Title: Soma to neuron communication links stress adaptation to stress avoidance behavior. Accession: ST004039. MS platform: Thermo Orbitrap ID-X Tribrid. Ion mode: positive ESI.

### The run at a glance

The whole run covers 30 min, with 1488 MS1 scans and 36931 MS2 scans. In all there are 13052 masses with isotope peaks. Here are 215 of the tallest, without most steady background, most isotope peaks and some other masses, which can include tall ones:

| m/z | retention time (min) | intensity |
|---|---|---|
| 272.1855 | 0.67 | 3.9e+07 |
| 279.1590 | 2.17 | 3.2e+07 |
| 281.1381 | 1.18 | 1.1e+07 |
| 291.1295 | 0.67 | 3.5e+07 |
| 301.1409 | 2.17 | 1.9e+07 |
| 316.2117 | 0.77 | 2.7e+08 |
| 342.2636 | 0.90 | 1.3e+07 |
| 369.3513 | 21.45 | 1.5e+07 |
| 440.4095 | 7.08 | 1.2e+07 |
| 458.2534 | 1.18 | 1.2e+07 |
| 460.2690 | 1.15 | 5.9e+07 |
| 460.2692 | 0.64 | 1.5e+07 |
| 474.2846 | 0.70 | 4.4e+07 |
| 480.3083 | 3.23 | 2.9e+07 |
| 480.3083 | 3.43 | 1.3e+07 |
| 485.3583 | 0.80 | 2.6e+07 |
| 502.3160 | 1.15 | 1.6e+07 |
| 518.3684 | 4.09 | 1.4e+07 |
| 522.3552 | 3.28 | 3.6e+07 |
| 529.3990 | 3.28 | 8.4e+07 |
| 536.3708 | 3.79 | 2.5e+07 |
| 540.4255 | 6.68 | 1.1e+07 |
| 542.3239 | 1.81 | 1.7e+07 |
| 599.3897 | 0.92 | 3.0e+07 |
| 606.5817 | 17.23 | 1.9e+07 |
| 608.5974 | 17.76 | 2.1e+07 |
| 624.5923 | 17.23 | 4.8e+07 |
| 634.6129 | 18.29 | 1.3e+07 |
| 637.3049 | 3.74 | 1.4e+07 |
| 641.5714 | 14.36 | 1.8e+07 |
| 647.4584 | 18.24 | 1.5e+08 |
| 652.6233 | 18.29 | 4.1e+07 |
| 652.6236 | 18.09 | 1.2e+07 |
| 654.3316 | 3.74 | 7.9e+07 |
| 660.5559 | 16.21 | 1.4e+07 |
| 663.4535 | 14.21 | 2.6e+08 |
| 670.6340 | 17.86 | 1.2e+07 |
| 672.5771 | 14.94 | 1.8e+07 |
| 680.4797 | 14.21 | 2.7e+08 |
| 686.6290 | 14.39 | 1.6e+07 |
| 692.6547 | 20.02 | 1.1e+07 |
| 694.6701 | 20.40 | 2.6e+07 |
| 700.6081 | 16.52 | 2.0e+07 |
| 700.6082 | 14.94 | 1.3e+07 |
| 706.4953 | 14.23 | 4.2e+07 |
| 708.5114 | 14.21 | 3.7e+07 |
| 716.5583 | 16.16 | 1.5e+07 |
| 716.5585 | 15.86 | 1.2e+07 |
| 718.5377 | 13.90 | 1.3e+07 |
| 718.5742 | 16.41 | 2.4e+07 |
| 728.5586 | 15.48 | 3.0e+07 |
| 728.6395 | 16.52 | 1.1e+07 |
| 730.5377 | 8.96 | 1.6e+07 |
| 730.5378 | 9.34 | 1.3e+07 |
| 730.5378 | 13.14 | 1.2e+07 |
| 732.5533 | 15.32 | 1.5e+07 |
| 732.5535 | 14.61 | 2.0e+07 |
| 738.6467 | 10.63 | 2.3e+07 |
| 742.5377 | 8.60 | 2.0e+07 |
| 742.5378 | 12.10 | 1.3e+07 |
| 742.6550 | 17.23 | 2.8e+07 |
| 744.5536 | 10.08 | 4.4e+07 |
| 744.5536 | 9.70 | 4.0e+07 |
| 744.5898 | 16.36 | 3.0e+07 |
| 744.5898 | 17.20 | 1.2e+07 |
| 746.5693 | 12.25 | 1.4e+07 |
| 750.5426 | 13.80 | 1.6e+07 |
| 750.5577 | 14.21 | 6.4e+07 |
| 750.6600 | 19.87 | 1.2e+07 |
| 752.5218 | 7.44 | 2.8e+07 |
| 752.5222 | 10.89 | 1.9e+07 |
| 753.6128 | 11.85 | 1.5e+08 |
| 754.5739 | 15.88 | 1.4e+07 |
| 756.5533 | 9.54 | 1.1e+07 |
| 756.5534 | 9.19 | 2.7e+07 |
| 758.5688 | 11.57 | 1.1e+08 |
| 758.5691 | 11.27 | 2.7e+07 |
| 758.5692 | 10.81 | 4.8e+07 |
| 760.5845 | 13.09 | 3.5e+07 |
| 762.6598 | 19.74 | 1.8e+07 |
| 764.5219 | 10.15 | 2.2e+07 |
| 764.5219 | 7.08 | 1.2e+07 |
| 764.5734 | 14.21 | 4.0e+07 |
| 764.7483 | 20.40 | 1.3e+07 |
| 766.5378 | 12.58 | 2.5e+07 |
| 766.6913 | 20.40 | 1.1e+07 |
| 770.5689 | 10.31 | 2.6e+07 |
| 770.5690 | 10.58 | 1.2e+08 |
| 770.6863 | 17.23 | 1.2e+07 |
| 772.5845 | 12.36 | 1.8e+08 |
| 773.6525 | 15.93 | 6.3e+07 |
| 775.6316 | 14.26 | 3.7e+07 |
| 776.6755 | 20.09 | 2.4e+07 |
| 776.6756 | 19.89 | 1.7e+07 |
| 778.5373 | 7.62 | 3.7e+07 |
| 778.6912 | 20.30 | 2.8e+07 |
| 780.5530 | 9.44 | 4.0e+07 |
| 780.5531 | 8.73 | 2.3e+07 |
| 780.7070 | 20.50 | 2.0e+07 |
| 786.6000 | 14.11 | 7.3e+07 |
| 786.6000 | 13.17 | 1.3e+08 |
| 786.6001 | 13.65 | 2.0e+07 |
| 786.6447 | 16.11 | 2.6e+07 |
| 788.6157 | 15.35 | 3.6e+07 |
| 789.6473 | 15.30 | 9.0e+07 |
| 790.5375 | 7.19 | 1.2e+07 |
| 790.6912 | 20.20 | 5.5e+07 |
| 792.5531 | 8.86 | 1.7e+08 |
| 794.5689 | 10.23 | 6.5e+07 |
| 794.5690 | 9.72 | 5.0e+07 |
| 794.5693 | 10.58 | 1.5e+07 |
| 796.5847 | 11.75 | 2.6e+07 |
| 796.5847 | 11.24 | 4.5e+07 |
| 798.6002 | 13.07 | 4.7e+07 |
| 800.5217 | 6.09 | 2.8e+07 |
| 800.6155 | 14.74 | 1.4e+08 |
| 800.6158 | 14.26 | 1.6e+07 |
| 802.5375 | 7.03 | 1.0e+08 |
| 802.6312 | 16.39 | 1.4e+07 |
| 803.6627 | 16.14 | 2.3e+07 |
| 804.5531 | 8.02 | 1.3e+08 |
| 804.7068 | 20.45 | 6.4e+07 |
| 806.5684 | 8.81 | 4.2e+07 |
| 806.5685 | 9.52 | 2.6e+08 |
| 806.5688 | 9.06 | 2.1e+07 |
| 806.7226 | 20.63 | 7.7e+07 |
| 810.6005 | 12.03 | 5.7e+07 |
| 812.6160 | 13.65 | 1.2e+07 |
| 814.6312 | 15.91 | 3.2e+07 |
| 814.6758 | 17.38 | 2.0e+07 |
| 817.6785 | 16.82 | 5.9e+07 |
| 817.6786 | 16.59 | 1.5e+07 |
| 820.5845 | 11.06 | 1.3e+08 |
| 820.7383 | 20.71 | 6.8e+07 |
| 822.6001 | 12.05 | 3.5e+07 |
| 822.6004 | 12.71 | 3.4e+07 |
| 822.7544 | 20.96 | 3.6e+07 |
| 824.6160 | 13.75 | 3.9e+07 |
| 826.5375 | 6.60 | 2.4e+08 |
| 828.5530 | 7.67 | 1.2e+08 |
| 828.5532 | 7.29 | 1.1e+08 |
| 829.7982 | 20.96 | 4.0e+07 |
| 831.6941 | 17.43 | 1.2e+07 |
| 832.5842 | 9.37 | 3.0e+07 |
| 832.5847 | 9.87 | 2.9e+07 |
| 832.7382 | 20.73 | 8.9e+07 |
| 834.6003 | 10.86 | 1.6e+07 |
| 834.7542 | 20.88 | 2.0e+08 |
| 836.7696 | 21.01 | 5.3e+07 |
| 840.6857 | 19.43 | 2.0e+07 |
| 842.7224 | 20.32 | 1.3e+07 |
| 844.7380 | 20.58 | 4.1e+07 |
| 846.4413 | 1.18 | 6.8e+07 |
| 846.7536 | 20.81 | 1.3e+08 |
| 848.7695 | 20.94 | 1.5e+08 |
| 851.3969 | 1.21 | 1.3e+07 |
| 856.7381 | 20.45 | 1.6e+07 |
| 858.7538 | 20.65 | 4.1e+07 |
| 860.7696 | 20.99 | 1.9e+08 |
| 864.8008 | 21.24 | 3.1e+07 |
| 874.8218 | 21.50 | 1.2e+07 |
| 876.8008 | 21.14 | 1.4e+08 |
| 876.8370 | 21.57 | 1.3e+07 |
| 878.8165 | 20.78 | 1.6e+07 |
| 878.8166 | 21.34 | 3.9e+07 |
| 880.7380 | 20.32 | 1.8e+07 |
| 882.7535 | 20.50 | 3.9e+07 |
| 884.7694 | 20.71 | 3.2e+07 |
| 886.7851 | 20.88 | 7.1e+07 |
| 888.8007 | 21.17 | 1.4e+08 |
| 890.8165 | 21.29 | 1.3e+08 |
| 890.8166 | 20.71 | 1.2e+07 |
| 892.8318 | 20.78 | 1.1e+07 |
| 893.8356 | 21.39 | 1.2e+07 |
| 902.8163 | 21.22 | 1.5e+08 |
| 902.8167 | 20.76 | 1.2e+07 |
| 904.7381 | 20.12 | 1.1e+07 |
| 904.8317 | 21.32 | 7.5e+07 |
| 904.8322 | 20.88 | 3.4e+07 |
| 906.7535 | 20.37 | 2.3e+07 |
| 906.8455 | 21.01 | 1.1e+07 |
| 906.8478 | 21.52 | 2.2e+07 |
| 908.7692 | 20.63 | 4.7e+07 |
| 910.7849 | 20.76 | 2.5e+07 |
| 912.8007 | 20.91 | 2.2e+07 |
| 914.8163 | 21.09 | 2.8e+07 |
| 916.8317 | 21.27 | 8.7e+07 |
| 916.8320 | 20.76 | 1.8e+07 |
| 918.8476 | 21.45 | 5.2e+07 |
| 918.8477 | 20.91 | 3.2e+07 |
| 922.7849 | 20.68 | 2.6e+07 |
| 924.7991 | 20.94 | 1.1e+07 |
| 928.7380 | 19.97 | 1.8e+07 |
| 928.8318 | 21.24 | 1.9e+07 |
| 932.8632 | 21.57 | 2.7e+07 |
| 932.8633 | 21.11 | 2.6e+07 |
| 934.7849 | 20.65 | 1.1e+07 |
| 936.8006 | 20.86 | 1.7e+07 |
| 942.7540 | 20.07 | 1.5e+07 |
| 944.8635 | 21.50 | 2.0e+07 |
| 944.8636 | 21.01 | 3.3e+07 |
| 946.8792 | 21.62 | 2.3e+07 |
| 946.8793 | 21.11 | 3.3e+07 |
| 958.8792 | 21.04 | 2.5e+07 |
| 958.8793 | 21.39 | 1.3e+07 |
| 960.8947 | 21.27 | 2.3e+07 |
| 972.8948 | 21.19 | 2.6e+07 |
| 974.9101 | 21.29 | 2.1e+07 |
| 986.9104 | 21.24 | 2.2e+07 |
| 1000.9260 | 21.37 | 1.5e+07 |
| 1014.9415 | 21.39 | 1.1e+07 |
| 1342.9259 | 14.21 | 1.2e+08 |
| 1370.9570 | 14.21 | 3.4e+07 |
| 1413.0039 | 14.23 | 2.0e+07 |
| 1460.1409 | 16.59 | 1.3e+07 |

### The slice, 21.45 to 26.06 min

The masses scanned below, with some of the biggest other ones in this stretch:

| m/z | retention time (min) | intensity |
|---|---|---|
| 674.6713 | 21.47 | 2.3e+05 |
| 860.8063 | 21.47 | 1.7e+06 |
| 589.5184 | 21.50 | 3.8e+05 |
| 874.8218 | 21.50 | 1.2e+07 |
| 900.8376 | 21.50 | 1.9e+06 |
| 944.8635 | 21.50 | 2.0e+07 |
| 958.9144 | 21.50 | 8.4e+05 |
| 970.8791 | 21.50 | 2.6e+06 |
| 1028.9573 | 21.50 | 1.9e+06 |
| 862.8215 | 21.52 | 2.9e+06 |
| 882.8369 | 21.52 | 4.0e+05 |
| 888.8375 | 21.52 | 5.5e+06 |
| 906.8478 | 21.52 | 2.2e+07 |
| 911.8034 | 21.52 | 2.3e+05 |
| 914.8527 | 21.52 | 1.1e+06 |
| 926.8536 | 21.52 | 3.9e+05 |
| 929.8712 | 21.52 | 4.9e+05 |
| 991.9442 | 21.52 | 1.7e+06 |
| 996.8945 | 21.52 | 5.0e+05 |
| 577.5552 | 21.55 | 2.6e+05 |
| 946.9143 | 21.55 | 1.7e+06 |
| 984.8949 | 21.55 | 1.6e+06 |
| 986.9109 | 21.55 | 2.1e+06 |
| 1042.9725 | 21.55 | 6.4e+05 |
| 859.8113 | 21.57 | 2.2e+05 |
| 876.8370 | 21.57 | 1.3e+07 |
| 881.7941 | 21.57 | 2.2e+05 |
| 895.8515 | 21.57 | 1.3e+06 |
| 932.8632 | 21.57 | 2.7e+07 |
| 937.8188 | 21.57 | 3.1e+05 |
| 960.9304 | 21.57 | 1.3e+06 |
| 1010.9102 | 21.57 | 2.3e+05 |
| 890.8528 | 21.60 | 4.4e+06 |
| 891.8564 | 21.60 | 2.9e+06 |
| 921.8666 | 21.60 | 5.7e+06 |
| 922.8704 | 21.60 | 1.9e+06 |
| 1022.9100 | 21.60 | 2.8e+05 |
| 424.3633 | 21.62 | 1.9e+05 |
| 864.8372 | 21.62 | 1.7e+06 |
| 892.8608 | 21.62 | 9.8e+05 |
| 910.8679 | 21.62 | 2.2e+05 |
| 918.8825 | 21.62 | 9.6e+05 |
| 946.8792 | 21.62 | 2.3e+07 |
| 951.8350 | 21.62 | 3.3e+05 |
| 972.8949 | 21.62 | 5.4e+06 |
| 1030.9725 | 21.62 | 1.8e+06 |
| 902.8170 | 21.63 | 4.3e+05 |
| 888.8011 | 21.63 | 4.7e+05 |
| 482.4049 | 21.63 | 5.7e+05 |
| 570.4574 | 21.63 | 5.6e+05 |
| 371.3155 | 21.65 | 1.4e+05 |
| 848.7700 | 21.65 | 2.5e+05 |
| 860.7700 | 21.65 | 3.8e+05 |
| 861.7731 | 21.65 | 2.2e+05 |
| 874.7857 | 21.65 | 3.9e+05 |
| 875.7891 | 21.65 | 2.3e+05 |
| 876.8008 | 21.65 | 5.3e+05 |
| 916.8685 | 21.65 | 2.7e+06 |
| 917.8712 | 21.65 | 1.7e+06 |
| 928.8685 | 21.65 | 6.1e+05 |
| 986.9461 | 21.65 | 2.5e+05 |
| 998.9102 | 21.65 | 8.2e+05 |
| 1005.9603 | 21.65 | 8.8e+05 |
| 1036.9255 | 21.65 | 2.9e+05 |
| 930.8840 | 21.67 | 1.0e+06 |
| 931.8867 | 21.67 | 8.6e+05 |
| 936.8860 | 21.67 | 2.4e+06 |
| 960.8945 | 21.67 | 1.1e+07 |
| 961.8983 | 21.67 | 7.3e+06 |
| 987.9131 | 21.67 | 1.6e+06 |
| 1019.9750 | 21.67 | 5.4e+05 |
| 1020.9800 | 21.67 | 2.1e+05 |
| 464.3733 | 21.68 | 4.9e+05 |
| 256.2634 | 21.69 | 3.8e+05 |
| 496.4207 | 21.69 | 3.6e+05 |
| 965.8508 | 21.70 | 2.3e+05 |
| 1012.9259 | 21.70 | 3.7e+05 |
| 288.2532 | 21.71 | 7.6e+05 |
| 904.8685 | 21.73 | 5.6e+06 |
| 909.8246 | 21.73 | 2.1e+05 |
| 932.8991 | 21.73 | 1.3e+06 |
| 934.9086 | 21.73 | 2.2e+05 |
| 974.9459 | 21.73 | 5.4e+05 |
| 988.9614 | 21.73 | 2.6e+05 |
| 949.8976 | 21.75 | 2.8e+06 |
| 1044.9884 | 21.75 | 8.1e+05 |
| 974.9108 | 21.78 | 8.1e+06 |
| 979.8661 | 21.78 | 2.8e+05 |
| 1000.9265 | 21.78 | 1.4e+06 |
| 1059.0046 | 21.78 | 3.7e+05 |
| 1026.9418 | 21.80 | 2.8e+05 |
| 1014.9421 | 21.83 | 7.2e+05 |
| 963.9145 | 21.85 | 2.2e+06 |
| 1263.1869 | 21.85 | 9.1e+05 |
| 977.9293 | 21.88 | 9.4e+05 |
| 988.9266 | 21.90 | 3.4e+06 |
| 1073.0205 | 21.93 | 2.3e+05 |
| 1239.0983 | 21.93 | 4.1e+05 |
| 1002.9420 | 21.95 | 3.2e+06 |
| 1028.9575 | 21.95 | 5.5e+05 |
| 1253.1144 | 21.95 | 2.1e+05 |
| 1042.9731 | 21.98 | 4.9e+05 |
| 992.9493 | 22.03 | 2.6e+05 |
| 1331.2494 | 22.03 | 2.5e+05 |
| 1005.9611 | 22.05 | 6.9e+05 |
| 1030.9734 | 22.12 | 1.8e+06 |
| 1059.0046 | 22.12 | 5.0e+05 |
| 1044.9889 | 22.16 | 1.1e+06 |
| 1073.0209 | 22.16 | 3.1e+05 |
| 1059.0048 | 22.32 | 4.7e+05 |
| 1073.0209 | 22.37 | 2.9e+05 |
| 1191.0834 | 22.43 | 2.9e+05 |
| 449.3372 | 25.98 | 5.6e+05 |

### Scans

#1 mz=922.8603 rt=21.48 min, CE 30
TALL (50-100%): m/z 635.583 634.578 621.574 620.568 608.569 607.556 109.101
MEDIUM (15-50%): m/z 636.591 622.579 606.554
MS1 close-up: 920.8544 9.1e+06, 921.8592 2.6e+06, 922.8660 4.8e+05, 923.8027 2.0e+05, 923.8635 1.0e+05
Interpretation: Tentative composition C58H114NO6+. The selected precursor is its M+2 isotope peak.

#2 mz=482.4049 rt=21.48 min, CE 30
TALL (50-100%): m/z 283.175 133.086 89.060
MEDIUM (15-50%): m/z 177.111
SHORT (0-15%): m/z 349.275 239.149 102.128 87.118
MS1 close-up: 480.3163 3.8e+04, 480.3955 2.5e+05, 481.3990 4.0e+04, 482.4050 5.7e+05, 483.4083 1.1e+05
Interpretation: C25H56NO7+; most likely C25H52O7 as [M+NH4]+. No structure assigned. (p = 0.93). Class: Organooxygen compounds.
Assigned peaks:
  239.149 C10H23O6+
  283.175 C12H27O7+
Chance of each structure for C25H52O7 [M+NH4]+:
  CCCCCCCCCCCCCOCCOCCOCCOCCOCCOCCO, p=28%
  CCCCCCCCCCCC(C)OCCOCCOCCOCCOCCOCCO (in silico), p=6%
  not listed, p=66%

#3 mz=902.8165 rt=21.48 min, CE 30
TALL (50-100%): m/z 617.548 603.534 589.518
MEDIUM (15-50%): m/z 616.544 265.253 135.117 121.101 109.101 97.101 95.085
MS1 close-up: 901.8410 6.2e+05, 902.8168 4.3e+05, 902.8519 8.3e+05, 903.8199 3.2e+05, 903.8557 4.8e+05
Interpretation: Tentative composition C57H108NO6+.
Assigned peaks:
  95.085 C7H11+
  97.101 C7H13+
  109.101 C8H13+
  121.101 C9H13+
  135.117 C10H15+
  265.253 C18H33O+
  589.518 C38H69O4+
  603.534 C39H71O4+
  617.548 C40H73O4+

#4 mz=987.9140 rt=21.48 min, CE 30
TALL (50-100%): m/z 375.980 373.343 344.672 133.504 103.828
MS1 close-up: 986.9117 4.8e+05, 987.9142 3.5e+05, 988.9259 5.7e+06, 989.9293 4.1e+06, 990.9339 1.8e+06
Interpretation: Tentative composition C63H120NO6+. The selected precursor is its M+1 isotope peak.

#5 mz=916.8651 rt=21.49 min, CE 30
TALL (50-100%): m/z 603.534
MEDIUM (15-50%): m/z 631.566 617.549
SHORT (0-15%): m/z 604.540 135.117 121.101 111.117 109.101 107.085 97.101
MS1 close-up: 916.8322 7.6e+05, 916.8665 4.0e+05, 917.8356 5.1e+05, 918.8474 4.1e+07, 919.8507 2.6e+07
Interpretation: C59H114NO5+; most likely C59H110O5 as [M+NH4]+. No structure assigned. (p = 0.73) The spectrum may be mixed.
Assigned peaks:
  97.101 C7H13+
  107.085 C8H11+
  109.101 C8H13+
  111.117 C8H15+
  121.101 C9H13+
  135.117 C10H15+
  603.534 C39H71O4+
  617.549 C40H73O4+
  631.566 C41H75O4+

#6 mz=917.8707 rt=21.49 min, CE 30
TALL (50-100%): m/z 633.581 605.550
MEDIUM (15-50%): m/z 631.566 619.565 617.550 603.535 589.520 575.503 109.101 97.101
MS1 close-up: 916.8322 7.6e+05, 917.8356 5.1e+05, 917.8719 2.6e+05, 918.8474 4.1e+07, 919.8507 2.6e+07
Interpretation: Tentative composition C59H114NO5+. The spectrum may be mixed.

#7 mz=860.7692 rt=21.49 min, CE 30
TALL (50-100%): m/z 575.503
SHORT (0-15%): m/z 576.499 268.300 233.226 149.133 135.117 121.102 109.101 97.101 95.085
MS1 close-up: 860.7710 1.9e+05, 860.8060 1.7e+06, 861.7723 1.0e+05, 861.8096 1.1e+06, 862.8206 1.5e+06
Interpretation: C54H102NO6+; most likely C54H98O6 as [M+NH4]+. No structure assigned. (p = 0.97). Class: Glycerolipids.
Assigned peaks:
  95.085 C7H11+
  97.101 C7H13+
  109.101 C8H13+
  121.102 C9H13+
  135.117 C10H15+
  149.133 C11H17+
  233.226 C17H29+
  268.300 C18H38N+
  575.503 C37H67O4+

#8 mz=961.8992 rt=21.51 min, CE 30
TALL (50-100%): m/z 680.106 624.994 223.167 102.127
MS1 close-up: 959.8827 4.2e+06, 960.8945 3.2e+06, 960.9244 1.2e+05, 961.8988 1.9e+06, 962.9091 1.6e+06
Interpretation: Composition C61H118NO6+; not identified further. The selected precursor is its M+1 isotope peak.

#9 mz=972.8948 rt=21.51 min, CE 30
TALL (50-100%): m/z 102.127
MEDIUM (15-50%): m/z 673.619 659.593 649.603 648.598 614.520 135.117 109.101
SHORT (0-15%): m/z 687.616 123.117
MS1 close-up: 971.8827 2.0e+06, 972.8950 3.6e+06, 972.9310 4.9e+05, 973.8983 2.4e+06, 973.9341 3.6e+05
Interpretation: Composition C62H118NO6+; not identified further. (p = 0.99). Class: Glycerolipids.
Assigned peaks:
  109.101 C8H13+
  123.117 C9H15+
  135.117 C10H15+
  687.616 C44H81NO4+•

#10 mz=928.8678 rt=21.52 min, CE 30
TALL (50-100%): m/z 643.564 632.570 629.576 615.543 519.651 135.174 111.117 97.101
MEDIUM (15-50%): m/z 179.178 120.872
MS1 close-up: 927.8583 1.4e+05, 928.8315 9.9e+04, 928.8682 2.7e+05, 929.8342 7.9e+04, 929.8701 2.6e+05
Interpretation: Tentative composition C60H114NO5+. A better scan would help confirm this.

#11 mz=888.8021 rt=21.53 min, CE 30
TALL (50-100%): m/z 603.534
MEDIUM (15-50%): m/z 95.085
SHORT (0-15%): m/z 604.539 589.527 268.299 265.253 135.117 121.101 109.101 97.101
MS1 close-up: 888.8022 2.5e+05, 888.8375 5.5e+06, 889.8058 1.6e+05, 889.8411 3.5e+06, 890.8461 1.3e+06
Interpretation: C56H102O6, [M+NH4]+: TG 53:3 or an isomer (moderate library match). (triacylglycerol).
Assigned peaks:
  95.085 C7H11+
  97.101 C7H13+
  109.101 C8H13+
  121.101 C9H13+
  135.117 C10H15+
  265.253 C18H33O+
  603.534 C39H71O4+

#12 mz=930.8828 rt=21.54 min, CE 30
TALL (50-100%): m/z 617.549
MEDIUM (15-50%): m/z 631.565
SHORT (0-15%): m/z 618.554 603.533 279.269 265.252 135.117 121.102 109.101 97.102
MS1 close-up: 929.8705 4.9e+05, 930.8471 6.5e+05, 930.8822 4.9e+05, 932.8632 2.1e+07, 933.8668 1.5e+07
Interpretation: Tentative composition C60H116NO5+. (p = 0.58) The spectrum may be mixed.
Assigned peaks:
  97.102 C7H13+
  109.101 C8H13+
  121.102 C9H13+
  135.117 C10H15+
  265.252 C18H33O+
  603.533 C39H71O4+
  617.549 C40H73O4+
  631.565 C41H75O4+

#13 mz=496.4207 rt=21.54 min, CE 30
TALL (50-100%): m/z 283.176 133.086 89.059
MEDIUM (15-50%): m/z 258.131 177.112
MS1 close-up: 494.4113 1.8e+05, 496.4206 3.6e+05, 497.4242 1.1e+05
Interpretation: C26H58NO7+; most likely C26H54O7 as [M+NH4]+. No structure assigned. (p = 0.91) Class: Organooxygen compounds.

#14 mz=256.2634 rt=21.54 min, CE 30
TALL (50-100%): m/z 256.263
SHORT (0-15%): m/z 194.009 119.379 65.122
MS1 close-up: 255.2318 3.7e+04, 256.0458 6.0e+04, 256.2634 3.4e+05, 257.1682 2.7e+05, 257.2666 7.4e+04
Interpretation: Tentative composition C16H34NO+. Possibly formed in the source.

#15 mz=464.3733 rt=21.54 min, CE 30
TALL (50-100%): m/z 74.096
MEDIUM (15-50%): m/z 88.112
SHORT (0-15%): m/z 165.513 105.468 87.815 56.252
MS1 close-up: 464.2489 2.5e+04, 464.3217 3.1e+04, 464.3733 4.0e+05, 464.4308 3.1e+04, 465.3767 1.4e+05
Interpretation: Tentative composition C28H50NO4+. (p = 0.85).
Assigned peaks:
  74.096 C4H12N+
  88.112 C5H14N+

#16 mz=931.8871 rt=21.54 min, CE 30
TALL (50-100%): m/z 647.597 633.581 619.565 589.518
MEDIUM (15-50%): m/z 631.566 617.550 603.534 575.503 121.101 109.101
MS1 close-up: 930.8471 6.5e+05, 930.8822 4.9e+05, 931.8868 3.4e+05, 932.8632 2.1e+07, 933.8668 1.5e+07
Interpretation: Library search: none. No confident formula. By mass alone: 121.101 C9H13+, 109.101 C8H13+. The spectrum may be mixed.

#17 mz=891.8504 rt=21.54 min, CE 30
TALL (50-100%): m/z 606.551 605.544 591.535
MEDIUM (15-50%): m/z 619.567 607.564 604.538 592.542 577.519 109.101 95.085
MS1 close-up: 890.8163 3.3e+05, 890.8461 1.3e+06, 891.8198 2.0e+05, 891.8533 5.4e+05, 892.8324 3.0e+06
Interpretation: Tentative composition C56H111N2O5+. This ion alone may not settle the call. (p = 0.72).
Assigned peaks:
  95.085 C7H11+
  109.101 C8H13+
  577.519 C37H69O4+
  607.564 C39H75O4+
  619.567 C40H75O4+

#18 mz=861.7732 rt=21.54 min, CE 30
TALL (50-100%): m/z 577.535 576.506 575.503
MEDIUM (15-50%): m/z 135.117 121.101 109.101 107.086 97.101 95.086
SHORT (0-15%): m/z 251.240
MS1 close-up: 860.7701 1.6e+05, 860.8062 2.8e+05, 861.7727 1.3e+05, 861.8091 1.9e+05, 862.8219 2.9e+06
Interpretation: Composition C54H102NO6+; not identified further. The selected precursor is its M+1 isotope peak. The spectrum may be mixed.

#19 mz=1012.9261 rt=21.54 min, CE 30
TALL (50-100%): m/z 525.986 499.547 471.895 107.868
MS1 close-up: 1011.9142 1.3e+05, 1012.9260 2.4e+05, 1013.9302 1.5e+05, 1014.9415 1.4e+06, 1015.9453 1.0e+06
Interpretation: Tentative composition C65H122NO6+. Much of the strong signal is not assigned to this ion.

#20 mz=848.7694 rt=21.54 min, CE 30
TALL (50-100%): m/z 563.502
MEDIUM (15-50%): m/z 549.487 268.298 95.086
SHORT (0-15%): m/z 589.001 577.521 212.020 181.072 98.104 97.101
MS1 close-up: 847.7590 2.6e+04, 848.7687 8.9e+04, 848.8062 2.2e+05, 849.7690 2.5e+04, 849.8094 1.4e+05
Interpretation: C53H102NO6+; most likely C53H98O6 as [M+NH4]+. No structure assigned. (p = 1.00). Class: Glycerolipids.
Assigned peaks:
  95.086 C7H11+
  97.101 C7H13+
  181.072 C9H11NO3+•
  549.487 C35H65O4+
  563.502 C36H67O4+

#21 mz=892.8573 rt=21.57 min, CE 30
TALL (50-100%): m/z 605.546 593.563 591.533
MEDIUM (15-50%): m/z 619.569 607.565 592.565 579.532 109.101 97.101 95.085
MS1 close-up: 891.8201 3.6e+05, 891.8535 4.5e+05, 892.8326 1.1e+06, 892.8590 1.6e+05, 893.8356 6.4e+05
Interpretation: Tentative composition C57H112NO5+. The selected precursor is its M+2 isotope peak. (p = 0.79) The spectrum may be mixed.

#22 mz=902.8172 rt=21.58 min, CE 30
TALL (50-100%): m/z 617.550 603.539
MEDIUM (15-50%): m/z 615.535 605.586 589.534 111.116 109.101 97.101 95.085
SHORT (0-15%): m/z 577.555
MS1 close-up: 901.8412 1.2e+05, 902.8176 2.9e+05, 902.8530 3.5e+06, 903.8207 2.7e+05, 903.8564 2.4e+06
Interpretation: C57H108NO6+; most likely C57H104O6 as [M+NH4]+. No structure assigned. (p = 0.97). Class: Glycerolipids.
Assigned peaks:
  95.085 C7H11+
  97.101 C7H13+
  109.101 C8H13+
  111.116 C8H15+
  577.555 C38H73O3+
  605.586 C40H77O3+
  615.535 C40H71O4+
  617.550 C40H73O4+

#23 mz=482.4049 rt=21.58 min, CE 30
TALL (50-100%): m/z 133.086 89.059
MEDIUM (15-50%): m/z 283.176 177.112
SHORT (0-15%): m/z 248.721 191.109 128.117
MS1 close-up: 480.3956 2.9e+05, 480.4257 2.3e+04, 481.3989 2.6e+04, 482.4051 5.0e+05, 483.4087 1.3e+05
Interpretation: C25H56NO7+; most likely C25H52O7 as [M+NH4]+. No structure assigned. (p = 0.93). Class: Organooxygen compounds.
Chance of each structure for C25H52O7 [M+NH4]+:
  CCCCCCCCCCCCCOCCOCCOCCOCCOCCOCCO, p=28%
  CCCCCCCCCCCC(C)OCCOCCOCCOCCOCCOCCO (in silico), p=6%
  not listed, p=66%

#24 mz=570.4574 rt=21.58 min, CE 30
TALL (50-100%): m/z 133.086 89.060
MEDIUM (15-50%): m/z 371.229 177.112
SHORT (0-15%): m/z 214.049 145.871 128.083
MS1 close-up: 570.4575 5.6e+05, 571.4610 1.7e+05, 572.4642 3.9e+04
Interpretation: C29H64NO9+; most likely C29H60O9 as [M+NH4]+. No structure assigned. (p = 0.95). Class: Organooxygen compounds.
Assigned peaks:
  89.060 C4H9O2+
  133.086 C6H13O3+
  177.112 C8H17O4+
Chance of each structure for C29H60O9 [M+NH4]+:
  CCCCCCCCCCCC(C)OCCOCCOCCOCCOCCOCCOCCOCCO, p=26%
  CCCCCCCCCCCCCOCCOCCOCCOCCOCCOCCOCCOCCO, p=14%
  CCCCCCCCCCC(CC)OCCOCCOCCOCCOCCOCCOCCOCCO (in silico), p=4%
  CCCCCCC(CCCCCC)OCCOCCOCCOCCOCCOCCOCCOCCO (in silico), p=3%
  not listed, p=53%

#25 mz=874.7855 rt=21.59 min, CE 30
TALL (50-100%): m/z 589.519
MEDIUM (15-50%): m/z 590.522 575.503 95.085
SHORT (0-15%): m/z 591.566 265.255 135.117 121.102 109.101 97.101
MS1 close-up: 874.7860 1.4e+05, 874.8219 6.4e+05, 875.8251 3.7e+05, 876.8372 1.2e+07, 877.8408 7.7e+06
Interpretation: Tentative composition C55H104NO6+.
Assigned peaks:
  95.085 C7H11+
  97.101 C7H13+
  109.101 C8H13+
  121.102 C9H13+
  135.117 C10H15+
  575.503 C37H67O4+
  589.519 C38H69O4+

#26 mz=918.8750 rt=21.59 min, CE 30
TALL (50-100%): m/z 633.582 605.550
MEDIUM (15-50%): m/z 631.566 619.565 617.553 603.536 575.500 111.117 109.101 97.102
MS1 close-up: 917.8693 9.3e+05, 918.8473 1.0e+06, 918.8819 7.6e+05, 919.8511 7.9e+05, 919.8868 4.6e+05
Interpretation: Tentative composition C59H114NO5+. The spectrum may be mixed.

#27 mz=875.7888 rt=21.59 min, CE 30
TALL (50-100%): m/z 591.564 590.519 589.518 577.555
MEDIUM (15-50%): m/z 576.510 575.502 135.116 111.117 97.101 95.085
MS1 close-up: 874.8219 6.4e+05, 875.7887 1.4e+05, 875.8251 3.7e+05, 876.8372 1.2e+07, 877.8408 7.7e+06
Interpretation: Tentative composition C55H104NO6+. The spectrum may be mixed.

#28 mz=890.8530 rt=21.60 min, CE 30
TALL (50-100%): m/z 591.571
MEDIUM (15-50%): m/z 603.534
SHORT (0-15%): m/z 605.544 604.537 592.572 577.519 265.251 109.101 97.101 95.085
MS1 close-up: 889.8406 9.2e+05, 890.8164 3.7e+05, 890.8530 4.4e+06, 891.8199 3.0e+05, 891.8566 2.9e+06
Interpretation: Tentative composition C57H112NO5+.
Assigned peaks:
  95.085 C7H11+
  97.101 C7H13+
  109.101 C8H13+
  265.251 C18H33O+
  577.519 C37H69O4+
  591.571 C39H75O3+

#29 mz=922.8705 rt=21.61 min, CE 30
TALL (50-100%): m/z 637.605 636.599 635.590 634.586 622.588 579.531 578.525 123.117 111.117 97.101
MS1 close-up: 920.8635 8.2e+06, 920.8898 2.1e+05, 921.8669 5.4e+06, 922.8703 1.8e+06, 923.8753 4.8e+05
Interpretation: Tentative composition C58H114NO6+. The selected precursor is its M+2 isotope peak.

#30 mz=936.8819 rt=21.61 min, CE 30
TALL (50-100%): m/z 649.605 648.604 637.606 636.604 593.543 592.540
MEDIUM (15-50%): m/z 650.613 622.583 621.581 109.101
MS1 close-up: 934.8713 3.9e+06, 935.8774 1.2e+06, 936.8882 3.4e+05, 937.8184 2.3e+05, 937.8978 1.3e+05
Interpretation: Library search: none. No confident formula. By mass alone: 109.101 C8H13+.

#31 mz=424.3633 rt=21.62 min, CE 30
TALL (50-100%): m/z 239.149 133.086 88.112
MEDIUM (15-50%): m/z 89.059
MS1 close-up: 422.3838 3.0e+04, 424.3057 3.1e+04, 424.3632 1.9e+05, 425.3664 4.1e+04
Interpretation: Composition C22H50NO6+; not identified further. (p = 0.98). Class: Organooxygen compounds.
Assigned peaks:
  239.149 C10H23O6+

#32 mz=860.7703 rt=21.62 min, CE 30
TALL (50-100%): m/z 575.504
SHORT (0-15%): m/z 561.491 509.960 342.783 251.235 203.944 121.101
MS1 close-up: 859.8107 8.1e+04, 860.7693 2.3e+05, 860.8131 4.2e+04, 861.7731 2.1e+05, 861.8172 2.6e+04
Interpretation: Level 3: TG 51:3 | C54H98O6 | [M+NH4]+.
Assigned peaks:
  121.101 C9H13+
  575.504 C37H67O4+

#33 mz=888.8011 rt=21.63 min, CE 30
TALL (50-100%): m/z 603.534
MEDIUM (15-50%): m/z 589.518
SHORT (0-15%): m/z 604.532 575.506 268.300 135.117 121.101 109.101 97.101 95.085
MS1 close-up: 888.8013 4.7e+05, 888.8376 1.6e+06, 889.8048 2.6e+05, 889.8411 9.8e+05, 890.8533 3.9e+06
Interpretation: C56H102O6, [M+NH4]+: TG 53:3 or an isomer (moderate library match). Belongs to triacylglycerol.
Assigned peaks:
  95.085 C7H11+
  97.101 C7H13+
  109.101 C8H13+
  121.101 C9H13+
  135.117 C10H15+
  589.518 C38H69O4+
  603.534 C39H71O4+

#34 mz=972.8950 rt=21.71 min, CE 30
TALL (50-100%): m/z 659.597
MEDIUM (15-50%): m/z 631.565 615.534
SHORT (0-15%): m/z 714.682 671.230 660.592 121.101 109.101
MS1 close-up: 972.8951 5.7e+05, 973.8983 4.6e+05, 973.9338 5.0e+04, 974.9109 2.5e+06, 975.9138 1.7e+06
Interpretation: triacylglycerol; TG 59:3; C62H114O6; [M+NH4]+.
Assigned peaks:
  109.101 C8H13+
  121.101 C9H13+
  615.534 C40H71O4+
  631.565 C41H75O4+
  659.597 C43H79O4+
  660.592 C42H78NO4+

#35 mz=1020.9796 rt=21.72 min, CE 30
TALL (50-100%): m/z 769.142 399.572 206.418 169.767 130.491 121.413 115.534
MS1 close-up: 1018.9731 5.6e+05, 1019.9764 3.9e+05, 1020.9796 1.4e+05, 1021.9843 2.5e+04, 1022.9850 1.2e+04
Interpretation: Tentative composition C65H128NO6+. The selected precursor is its M+2 isotope peak.

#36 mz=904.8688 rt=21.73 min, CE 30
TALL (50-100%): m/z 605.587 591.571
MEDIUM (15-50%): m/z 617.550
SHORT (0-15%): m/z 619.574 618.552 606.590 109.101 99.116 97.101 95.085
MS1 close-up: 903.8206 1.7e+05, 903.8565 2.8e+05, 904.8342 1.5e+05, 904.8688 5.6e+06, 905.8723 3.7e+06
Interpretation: Tentative composition C58H114NO5+.
Assigned peaks:
  95.085 C7H11+
  97.101 C7H13+
  99.116 C7H15+
  109.101 C8H13+
  591.571 C39H75O3+
  605.587 C40H77O3+

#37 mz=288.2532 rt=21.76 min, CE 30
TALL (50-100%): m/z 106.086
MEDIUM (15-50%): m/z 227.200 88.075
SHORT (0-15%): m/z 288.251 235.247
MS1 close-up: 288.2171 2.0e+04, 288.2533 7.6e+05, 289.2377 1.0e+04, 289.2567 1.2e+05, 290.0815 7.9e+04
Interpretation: Lauryl diethanolamide, CCCCCCCCCCCC(=O)N(CCO)CCO or a close isomer (C16H33NO3, [M+H]+). (p = 0.99). Class: Fatty Acyls.
Assigned peaks:
  88.075 C4H10NO+
  106.086 C4H12NO2+
  227.200 C14H27O2+
  288.251 C16H34NO3+ (precursor)
Chance of each structure for C16H33NO3 [M+H]+:
  Lauryl diethanolamide, CCCCCCCCCCCC(=O)N(CCO)CCO, p=16%
  not listed, p=84%

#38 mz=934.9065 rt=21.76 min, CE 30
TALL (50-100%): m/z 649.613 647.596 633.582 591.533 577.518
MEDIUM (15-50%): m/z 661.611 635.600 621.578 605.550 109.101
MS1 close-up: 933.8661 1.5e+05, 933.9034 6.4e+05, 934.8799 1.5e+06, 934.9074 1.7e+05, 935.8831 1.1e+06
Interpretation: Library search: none. No confident formula. By mass alone: 109.101 C8H13+. The spectrum may be mixed.

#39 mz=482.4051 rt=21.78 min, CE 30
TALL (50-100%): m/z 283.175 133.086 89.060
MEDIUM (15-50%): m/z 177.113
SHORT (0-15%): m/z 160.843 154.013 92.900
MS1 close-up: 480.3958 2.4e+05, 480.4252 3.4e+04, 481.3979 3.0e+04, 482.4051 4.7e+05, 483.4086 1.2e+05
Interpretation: C25H56NO7+; most likely C25H52O7 as [M+NH4]+. No structure assigned. (p = 0.93). Class: Organooxygen compounds.
Assigned peaks:
  283.175 C12H27O7+
Chance of each structure for C25H52O7 [M+NH4]+:
  CCCCCCCCCCCCCOCCOCCOCCOCCOCCOCCO, p=28%
  CCCCCCCCCCCC(C)OCCOCCOCCOCCOCCOCCO (in silico), p=6%
  not listed, p=66%

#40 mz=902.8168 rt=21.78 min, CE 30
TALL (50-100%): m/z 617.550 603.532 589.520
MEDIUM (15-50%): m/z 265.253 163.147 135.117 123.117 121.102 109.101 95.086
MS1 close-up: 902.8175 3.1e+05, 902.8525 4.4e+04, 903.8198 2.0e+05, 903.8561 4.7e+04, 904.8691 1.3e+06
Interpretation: Lipid: TG 54:3 (C57H104O6, [M+NH4]+).
Assigned peaks:
  95.086 C7H11+
  109.101 C8H13+
  121.102 C9H13+
  123.117 C9H15+
  135.117 C10H15+
  163.147 C12H19+
  265.253 C18H33O+
  603.532 C39H71O4+
  617.550 C40H73O4+

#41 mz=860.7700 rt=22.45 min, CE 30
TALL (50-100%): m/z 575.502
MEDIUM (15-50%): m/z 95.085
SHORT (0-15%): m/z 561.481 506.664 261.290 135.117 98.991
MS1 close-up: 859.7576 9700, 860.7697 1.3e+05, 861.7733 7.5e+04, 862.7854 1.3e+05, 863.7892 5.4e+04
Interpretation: Lipid: TG 51:3 (C54H98O6, [M+NH4]+).
Assigned peaks:
  95.085 C7H11+
  135.117 C10H15+
  575.502 C37H67O4+

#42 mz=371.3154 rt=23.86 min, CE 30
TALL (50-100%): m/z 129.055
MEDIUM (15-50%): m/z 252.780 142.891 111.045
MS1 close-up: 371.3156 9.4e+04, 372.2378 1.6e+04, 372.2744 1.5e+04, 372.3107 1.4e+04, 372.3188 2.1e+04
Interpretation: Tentative composition C22H43O4+. (p = 0.90).
Assigned peaks:
  111.045 C6H7O2+
  129.055 C6H9O3+

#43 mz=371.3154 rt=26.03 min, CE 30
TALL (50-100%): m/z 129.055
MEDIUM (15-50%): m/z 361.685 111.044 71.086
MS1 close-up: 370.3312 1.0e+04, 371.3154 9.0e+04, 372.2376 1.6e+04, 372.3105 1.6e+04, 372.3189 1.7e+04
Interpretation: Tentatively Di(2-ethylhexyl) adipate, CCCCC(CC)COC(=O)CCCCC(=O)OCC(CC)CCCC or a related isomer (C22H42O4, [M+H]+). (p = 0.69). Class: Fatty Acyls.
Assigned peaks:
  71.086 C5H11+
  111.044 C6H7O2+
  129.055 C6H9O3+
Chance of each structure for C22H42O4 [M+H]+:
  Di(2-ethylhexyl) adipate, CCCCC(CC)COC(=O)CCCCC(=O)OCC(CC)CCCC, p=28%
  Dioctyl adipate, CCCCCCCCOC(=O)CCCCC(=O)OCCCCCCCC, p=14%
  bis(6-methylheptyl) hexanedioate, CC(C)CCCCCOC(=O)CCCCC(=O)OCCCCCC(C)C, p=4%
  not listed, p=54%

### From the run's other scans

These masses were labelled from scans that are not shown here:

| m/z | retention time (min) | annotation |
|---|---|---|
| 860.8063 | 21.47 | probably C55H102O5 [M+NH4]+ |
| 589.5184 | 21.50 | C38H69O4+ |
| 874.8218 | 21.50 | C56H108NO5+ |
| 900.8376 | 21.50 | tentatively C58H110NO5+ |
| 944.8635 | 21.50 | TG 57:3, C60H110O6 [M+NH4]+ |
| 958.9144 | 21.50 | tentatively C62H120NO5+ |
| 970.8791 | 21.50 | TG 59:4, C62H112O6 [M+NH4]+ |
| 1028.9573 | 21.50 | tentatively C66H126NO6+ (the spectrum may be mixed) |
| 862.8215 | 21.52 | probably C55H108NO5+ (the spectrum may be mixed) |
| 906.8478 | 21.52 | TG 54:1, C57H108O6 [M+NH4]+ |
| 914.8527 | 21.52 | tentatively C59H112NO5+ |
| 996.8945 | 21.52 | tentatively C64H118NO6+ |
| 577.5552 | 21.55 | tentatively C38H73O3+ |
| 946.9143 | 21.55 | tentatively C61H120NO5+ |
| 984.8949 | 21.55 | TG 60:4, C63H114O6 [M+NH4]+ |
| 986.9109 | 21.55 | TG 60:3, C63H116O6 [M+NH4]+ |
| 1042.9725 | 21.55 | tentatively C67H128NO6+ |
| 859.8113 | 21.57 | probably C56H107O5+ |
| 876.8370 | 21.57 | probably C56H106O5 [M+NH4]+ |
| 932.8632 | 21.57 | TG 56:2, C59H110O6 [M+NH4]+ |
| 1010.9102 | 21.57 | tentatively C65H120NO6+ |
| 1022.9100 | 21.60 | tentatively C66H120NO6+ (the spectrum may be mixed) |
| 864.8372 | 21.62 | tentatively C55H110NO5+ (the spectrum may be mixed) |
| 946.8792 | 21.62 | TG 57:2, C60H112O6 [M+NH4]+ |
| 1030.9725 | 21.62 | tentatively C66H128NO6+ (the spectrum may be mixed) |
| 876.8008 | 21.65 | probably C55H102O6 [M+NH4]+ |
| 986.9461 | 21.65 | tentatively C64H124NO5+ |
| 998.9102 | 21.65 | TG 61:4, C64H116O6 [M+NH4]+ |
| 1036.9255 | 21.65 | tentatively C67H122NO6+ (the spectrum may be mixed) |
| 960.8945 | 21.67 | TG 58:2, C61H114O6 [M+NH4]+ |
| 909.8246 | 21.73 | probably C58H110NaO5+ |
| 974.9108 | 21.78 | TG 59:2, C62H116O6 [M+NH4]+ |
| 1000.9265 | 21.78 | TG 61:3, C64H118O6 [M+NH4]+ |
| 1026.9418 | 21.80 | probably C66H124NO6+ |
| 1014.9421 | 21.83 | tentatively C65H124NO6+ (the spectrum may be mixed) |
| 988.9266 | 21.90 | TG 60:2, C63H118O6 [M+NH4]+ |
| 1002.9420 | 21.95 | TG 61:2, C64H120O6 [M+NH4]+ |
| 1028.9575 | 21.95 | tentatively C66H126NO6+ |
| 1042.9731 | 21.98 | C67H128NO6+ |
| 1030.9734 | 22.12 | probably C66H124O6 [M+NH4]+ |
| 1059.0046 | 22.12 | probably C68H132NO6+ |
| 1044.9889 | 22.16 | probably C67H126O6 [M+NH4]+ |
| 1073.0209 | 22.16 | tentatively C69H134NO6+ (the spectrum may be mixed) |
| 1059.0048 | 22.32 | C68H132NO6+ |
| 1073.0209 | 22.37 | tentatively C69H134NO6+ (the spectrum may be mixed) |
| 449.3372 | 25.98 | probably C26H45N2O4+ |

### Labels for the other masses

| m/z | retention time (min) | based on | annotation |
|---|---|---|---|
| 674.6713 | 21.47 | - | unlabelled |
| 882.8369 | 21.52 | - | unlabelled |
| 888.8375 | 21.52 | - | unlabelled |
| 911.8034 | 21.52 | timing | probably [M+Na]+ of the molecule that gives 906.8478 (TG 54:1) |
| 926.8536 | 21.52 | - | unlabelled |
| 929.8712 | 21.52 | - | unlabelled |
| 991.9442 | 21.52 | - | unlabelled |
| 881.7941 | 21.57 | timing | probably [M+Na]+ of the molecule that gives 876.8370 (C56H106O5) |
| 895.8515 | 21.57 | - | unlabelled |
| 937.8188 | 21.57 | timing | probably [M+Na]+ of the molecule that gives 932.8632 (TG 56:2) |
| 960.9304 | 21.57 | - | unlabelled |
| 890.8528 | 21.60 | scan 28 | tentatively C57H112NO5+ |
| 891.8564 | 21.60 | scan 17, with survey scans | probably an isotope peak of 890.8528, and not the ion that its scan alone suggests |
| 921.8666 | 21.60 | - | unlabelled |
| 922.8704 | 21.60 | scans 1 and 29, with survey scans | probably an isotope peak of 921.8666 |
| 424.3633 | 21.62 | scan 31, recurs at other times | C22H50NO6+ (perhaps background, or a peak's tail) |
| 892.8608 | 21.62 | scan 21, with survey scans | probably an isotope peak of 890.8528 |
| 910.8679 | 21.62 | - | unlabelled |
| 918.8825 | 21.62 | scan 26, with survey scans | probably an isotope peak of 916.8685 |
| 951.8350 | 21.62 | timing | probably [M+Na]+ of the molecule that gives 946.8792 (TG 57:2) |
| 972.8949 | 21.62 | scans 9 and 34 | TG 59:3, C62H114O6 [M+NH4]+ |
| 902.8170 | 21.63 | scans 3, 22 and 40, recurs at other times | TG 54:3, C57H104O6 [M+NH4]+ (perhaps background, or a peak's tail) |
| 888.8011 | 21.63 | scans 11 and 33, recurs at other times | tentatively TG 53:3 or an isomer, C56H102O6 [M+NH4]+ (perhaps background, or a peak's tail) |
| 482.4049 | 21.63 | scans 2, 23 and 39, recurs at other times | probably C25H52O7 [M+NH4]+ (perhaps background, or a peak's tail) |
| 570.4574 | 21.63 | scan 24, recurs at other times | probably C29H60O9 [M+NH4]+ (perhaps background, or a peak's tail) |
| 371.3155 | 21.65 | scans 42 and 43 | tentatively Di(2-ethylhexyl) adipate or an isomer, C22H42O4 [M+H]+, usually a lab contaminant |
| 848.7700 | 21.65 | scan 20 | probably C53H98O6 [M+NH4]+ |
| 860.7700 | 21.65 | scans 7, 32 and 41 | TG 51:3, C54H98O6 [M+NH4]+ |
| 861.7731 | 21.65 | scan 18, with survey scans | probably an isotope peak of 860.7700 |
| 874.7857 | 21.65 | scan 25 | tentatively C55H104NO6+ |
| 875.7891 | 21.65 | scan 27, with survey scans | probably an isotope peak of 874.7857 |
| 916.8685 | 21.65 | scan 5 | probably C59H110O5 [M+NH4]+ (the spectrum may be mixed) |
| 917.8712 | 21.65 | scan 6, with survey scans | probably an isotope peak of 916.8685 |
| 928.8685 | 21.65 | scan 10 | tentatively C60H114NO5+ |
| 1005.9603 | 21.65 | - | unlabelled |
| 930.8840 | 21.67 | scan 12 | tentatively C60H116NO5+ (the spectrum may be mixed) |
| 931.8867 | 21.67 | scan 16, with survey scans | probably an isotope peak of 930.8840 |
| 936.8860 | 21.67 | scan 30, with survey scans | probably an isotope peak of 934.8790 |
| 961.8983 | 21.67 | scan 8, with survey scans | probably an isotope peak of 960.8945 |
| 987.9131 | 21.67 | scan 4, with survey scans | probably an isotope peak of 986.9109 |
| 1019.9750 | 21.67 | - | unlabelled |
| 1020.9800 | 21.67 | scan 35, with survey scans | probably an isotope peak of 1019.9750 |
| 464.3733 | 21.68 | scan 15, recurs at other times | tentatively C28H50NO4+ (perhaps background, or a peak's tail) |
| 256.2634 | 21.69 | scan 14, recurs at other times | tentatively C16H34NO+ (perhaps background, or a peak's tail) |
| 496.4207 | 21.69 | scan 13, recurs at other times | probably C26H54O7 [M+NH4]+ (perhaps background, or a peak's tail) |
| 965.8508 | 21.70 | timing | probably [M+Na]+ of the molecule that gives 960.8945 (TG 58:2) |
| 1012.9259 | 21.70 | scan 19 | tentatively C65H122NO6+ (the spectrum may be mixed) |
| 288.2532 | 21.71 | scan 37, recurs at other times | Lauryl diethanolamide or an isomer, C16H33NO3 [M+H]+, usually a lab contaminant (perhaps background, or a peak's tail) |
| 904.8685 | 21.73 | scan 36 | tentatively C58H114NO5+ |
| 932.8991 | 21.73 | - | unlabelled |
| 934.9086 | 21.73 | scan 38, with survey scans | probably an isotope peak of 932.8991 |
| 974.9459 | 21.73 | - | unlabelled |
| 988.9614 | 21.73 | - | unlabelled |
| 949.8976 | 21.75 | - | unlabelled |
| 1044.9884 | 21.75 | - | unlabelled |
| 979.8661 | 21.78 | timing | probably [M+Na]+ of the molecule that gives 974.9108 (TG 59:2) |
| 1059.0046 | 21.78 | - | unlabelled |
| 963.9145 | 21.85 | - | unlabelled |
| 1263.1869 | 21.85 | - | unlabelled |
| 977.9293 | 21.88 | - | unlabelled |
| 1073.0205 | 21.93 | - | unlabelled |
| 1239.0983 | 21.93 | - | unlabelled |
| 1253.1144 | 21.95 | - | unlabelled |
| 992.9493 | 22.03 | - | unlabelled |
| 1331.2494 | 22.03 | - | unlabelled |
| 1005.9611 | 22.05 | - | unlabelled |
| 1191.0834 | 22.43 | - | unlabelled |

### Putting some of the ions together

- At 21.52 min, 2 masses probably come from one molecule, TG 54:1 (C57H108O6): 906.8478 [M+NH4]+ and 911.8034 [M+Na]+.
- At 21.57 min, 2 masses probably come from one molecule, TG 56:2 (C59H110O6): 932.8632 [M+NH4]+ and 937.8188 [M+Na]+.
- At 21.57 min, 2 masses probably come from one molecule, C56H106O5: 876.8370 [M+NH4]+ and 881.7941 [M+Na]+.
- At 21.62 min, 2 masses probably come from one molecule, TG 57:2 (C60H112O6): 946.8792 [M+NH4]+ and 951.8350 [M+Na]+.
- At 21.67 min, 2 masses probably come from one molecule, TG 58:2 (C61H114O6): 960.8945 [M+NH4]+ and 965.8508 [M+Na]+.
- At 21.78 min, 2 masses probably come from one molecule, TG 59:2 (C62H116O6): 974.9108 [M+NH4]+ and 979.8661 [M+Na]+.